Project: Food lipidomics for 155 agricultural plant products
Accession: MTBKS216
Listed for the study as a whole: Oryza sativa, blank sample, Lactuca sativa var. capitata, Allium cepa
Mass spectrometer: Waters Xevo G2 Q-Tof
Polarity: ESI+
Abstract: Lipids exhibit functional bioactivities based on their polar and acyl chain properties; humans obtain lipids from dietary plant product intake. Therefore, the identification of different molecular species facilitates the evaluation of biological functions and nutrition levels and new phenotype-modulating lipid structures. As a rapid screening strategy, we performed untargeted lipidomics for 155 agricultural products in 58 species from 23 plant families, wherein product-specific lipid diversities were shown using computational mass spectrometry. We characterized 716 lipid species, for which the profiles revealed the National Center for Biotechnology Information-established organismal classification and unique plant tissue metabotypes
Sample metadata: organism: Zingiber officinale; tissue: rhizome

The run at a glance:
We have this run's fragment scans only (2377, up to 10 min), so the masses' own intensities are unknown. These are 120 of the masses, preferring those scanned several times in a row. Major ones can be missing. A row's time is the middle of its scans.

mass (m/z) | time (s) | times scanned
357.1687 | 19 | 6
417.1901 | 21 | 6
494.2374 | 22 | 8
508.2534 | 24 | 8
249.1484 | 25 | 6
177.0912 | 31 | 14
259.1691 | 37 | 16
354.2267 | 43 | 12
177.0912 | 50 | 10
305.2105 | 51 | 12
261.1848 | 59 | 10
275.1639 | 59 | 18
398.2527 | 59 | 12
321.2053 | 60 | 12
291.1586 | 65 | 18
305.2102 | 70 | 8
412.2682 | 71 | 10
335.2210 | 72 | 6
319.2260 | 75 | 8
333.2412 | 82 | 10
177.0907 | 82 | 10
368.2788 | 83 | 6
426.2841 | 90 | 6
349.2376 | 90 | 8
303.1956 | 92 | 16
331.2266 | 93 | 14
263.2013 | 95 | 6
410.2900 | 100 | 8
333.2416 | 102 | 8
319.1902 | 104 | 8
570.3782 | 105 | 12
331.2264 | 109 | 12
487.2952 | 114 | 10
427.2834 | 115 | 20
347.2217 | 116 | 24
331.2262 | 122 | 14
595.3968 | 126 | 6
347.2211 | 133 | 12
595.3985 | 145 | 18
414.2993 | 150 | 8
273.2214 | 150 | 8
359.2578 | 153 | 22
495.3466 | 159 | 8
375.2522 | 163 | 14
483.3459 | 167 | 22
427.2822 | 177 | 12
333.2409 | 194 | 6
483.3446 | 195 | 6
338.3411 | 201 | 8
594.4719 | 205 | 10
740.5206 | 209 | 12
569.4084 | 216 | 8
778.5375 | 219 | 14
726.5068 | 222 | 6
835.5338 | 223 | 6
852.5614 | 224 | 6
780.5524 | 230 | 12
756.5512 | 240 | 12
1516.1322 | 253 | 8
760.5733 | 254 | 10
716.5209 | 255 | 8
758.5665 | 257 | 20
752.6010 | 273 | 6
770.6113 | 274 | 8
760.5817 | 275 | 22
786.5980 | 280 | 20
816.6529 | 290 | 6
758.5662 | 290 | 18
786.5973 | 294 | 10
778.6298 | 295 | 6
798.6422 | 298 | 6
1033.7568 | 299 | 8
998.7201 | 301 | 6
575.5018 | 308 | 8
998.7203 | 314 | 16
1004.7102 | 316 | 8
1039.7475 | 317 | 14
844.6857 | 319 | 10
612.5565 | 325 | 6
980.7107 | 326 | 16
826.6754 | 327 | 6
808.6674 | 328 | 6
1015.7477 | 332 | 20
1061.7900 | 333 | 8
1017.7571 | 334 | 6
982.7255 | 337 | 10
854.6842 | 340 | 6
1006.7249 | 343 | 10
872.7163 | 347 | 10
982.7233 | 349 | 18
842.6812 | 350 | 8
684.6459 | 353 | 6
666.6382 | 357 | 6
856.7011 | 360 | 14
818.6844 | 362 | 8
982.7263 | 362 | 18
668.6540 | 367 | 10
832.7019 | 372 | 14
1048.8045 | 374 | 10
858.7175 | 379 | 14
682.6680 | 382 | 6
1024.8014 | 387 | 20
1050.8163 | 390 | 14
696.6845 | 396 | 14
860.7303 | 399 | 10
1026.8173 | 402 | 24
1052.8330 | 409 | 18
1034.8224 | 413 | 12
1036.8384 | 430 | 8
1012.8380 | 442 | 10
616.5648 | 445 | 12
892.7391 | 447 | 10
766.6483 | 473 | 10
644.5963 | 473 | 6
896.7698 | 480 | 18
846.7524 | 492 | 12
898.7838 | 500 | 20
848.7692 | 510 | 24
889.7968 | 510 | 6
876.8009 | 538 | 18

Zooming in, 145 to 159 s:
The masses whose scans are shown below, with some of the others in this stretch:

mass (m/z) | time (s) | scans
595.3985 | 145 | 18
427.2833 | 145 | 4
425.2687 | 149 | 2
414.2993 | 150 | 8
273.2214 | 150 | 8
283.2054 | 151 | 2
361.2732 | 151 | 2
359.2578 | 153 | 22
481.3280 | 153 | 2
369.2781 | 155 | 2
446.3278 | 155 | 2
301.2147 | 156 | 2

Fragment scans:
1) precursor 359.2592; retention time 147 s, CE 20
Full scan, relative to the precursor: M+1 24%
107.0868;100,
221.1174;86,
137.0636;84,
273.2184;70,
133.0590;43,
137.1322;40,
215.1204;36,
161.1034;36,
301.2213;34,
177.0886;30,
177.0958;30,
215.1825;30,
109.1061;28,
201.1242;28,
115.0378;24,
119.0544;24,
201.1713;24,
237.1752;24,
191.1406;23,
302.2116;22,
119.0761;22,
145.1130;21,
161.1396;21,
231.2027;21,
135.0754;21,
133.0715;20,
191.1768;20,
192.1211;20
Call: Small ions: 161.1396 C6H17N4O+, 107.0868 C8H11+.

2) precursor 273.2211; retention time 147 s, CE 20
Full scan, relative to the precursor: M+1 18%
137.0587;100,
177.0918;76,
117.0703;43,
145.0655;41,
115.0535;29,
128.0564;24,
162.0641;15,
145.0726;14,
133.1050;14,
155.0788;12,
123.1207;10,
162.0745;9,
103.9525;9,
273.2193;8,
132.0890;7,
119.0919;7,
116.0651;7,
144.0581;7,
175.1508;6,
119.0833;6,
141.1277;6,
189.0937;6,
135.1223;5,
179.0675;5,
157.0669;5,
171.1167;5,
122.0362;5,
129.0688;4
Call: Best ion formula, uncertain: C19H29O+. A better scan would help confirm this. Some main peaks are unassigned, so the spectrum may be mixed.

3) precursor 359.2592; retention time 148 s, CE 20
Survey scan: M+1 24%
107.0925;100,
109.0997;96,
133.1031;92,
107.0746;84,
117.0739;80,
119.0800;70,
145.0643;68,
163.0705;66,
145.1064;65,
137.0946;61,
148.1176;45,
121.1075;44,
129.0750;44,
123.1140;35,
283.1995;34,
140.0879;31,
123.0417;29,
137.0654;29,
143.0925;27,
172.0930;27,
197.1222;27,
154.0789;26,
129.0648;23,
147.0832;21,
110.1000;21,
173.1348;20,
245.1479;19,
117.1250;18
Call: Small ions: 119.0800 C4H11N2O2+.

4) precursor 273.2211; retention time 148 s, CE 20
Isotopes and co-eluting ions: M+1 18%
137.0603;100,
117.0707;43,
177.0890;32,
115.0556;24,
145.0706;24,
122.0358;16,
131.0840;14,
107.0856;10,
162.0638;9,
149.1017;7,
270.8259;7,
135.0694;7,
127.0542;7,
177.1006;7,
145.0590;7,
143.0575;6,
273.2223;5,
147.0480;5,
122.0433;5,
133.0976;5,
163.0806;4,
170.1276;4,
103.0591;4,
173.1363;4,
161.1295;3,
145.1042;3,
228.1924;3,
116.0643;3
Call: Best ion formula, uncertain: C19H29O+. A better scan would help confirm this. Some main peaks are unassigned, so the spectrum may be mixed.

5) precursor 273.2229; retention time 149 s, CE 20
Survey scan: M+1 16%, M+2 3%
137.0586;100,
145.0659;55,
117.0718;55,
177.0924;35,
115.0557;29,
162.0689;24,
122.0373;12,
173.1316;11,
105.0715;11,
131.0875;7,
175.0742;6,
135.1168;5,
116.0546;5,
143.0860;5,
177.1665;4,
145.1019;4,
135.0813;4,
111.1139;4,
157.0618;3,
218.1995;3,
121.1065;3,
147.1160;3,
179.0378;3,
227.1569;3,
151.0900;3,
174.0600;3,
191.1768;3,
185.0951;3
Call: Best ion formula, uncertain: C19H29O+. A better scan would help confirm this. Some main peaks are unassigned, so the spectrum may be mixed.

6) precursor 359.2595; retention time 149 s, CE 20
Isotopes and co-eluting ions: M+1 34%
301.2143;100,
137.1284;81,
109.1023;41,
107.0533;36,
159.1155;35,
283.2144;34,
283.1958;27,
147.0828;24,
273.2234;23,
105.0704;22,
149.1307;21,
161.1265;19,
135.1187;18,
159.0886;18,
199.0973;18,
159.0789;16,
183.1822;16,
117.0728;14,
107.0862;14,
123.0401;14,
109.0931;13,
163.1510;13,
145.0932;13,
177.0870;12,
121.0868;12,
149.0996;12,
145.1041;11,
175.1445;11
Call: Small ions: 109.1023 C8H13+, 107.0862 C8H11+, 105.0704 C8H9+.

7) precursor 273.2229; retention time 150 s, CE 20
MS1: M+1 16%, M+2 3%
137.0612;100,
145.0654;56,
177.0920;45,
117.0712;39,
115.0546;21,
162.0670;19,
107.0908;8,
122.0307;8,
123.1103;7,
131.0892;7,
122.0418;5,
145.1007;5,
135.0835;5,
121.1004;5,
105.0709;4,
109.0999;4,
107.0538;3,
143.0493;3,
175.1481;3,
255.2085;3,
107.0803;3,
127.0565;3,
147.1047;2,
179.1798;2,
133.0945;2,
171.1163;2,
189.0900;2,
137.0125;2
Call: Best ion formula, uncertain: C19H29O+. A better scan would help confirm this. Some main peaks are unassigned, so the spectrum may be mixed.

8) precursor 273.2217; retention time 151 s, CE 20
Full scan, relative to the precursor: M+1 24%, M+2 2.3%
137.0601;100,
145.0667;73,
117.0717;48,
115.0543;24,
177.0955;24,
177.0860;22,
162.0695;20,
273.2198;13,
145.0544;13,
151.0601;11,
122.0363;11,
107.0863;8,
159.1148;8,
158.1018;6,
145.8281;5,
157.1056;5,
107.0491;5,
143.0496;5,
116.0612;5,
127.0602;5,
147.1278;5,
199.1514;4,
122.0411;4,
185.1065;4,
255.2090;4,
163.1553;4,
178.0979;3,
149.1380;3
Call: Best ion formula, uncertain: C19H29O+. A better scan would help confirm this. Some main peaks are unassigned, so the spectrum may be mixed.

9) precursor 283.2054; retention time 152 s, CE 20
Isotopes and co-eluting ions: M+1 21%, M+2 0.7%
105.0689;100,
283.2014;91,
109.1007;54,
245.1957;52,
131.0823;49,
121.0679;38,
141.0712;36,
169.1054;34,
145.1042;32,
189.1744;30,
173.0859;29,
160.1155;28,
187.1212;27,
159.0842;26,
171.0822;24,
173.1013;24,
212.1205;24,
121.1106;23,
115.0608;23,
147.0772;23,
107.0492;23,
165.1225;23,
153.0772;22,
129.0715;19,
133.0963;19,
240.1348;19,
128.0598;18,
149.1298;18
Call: Small ions: 165.1225 C6H17N2O3+.

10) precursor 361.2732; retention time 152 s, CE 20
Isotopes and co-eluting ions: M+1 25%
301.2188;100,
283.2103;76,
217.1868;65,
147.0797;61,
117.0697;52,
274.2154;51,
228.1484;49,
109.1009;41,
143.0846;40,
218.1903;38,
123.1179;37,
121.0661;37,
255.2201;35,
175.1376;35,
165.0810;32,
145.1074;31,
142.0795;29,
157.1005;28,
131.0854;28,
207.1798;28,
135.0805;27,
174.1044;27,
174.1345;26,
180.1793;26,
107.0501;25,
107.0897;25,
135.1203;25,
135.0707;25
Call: Best ion formula, uncertain: C23H37O3+. Some main peaks are unassigned, so the spectrum may be mixed.

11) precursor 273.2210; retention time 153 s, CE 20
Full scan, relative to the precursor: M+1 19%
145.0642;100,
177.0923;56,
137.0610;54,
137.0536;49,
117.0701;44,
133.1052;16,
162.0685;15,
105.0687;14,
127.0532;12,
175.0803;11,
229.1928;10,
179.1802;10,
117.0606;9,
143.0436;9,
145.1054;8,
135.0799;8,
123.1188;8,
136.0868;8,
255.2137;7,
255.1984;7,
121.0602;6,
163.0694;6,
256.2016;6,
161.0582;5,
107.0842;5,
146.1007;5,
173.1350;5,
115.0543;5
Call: Best ion formula, uncertain: C19H29O+. Some main peaks are unassigned, so the spectrum may be mixed.

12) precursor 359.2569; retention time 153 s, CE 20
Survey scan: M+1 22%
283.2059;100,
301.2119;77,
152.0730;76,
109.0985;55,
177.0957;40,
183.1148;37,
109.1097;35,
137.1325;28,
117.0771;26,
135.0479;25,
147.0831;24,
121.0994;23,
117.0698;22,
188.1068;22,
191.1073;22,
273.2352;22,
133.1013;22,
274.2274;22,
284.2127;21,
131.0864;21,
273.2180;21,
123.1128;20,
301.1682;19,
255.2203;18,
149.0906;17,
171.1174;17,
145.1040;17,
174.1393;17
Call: Best ion formula, uncertain: C23H35O3+. Some main peaks are unassigned, so the spectrum may be mixed.

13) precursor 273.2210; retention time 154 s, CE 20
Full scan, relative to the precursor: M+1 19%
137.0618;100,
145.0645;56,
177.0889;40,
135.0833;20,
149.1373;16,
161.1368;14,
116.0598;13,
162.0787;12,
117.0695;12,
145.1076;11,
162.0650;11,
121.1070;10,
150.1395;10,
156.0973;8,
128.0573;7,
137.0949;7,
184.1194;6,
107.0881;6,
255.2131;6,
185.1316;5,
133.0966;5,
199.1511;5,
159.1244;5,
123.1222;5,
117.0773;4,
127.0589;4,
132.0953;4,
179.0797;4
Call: Best ion formula, uncertain: C19H29O+. A better scan would help confirm this. Some main peaks are unassigned, so the spectrum may be mixed.

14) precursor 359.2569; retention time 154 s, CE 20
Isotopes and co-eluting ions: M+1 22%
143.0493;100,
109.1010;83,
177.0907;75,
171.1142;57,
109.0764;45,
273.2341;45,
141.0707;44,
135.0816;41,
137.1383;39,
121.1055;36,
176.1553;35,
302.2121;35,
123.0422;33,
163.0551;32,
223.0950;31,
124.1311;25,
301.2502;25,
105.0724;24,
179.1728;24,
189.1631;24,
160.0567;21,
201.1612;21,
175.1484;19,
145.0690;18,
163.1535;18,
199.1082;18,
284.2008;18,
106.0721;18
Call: Small ions: 141.0707 C11H9+, 109.0764 C6H9N2+.

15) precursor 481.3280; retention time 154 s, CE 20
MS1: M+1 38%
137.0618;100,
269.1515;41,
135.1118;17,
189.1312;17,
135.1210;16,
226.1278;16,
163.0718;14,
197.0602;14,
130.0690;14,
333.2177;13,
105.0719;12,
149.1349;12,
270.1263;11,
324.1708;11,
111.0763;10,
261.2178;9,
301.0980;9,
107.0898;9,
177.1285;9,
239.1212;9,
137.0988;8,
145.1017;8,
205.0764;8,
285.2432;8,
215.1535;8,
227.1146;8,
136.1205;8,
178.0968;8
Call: Small ions: 145.1017 C11H13+, 135.1118 C5H15N2O2+.

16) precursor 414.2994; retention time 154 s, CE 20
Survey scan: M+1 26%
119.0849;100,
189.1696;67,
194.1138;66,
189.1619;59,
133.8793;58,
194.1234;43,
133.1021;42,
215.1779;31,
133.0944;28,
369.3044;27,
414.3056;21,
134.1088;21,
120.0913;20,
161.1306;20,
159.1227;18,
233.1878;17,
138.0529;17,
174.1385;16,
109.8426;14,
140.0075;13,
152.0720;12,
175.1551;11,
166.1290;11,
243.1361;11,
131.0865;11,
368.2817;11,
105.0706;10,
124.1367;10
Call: The ion is C26H40NO3+. A better scan would help confirm this. Some main peaks are unassigned, so the spectrum may be mixed.

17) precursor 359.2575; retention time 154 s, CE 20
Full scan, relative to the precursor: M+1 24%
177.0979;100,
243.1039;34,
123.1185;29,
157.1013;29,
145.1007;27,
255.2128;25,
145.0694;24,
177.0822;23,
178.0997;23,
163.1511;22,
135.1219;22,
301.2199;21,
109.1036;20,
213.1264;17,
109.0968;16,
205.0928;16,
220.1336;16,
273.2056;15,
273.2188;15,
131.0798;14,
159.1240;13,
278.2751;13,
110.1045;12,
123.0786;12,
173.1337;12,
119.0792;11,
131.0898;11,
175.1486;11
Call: Best ion formula, uncertain: C23H35O3+. Some main peaks are unassigned, so the spectrum may be mixed.

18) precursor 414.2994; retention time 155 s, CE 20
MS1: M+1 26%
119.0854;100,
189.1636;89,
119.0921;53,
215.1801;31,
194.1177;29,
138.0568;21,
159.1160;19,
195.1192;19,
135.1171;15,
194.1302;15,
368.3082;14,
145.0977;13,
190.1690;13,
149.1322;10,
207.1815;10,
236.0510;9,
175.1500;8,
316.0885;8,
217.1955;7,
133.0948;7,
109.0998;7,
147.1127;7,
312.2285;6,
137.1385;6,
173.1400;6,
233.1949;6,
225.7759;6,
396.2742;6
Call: Likely formula C26H39NO3 ([M+H]+, ion C26H40NO3+). Likely class: Prenol lipids. A better scan would help confirm this.
Assigned peaks: 109.0998 = C8H13+ | 119.0854 = C9H11+ | 135.1171 = C10H15+ | 149.1322 = C11H17+ | 159.1160 = C12H15+ | 189.1636 = C14H21+ | 194.1177 = C11H16NO2+ | 215.1801 = C16H23+ (loss of C10H17NO3) | 217.1955 = C16H25+ (loss of C10H15NO3)

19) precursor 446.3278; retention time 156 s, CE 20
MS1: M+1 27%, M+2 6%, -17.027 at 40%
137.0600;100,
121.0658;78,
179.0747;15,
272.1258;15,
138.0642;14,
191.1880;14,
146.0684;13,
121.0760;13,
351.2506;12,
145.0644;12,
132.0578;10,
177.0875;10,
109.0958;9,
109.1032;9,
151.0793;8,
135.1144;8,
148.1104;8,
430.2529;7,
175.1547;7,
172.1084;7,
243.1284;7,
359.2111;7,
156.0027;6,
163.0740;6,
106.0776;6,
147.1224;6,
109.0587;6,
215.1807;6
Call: Best ion formula, uncertain: C27H44NO4+.
Assigned peaks: 121.0658 = C8H9O+ | 137.0600 = C8H9O2+ | 145.0644 = C10H9O+ | 163.0740 = C10H11O2+ | 215.1807 = C16H23+ | 351.2506 = C21H35O4+ (loss of C6H9N)

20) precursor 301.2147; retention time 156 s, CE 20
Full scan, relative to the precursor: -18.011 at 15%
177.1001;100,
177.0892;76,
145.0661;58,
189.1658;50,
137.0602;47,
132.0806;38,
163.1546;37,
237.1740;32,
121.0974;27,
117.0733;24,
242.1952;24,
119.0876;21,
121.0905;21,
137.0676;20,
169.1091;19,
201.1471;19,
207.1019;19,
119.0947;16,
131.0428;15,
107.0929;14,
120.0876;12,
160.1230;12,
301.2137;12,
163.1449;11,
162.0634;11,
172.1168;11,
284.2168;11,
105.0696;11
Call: The ion is C20H29O2+. A better scan would help confirm this. Some main peaks are unassigned, so the spectrum may be mixed.

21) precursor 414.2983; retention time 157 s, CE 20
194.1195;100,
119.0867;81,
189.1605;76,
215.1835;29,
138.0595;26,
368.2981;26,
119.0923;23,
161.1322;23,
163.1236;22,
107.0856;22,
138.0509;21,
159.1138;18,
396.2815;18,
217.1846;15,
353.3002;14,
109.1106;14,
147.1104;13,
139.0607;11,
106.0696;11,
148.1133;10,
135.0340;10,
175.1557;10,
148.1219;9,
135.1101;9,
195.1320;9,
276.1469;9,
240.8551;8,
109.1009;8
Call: The ion is C26H40NO3+. A better scan would help confirm this. Some main peaks are unassigned, so the spectrum may be mixed.

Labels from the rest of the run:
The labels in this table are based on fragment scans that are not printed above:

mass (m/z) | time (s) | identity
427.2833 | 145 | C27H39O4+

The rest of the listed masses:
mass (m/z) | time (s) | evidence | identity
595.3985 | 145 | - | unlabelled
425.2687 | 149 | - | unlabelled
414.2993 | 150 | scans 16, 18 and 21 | probably C26H39NO3 [M+H]+
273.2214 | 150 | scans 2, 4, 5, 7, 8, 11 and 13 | tentatively C19H29O+ (the spectrum may be mixed)
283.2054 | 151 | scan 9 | unlabelled
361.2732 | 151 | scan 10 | tentatively C23H37O3+ (the spectrum may be mixed)
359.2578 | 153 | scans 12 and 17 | tentatively C23H35O3+ (the spectrum may be mixed)
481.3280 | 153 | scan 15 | unlabelled
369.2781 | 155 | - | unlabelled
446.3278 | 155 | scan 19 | tentatively C27H44NO4+
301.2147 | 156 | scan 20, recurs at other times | probably C20H29O2+ (the spectrum may be mixed) (perhaps background, or a peak's tail)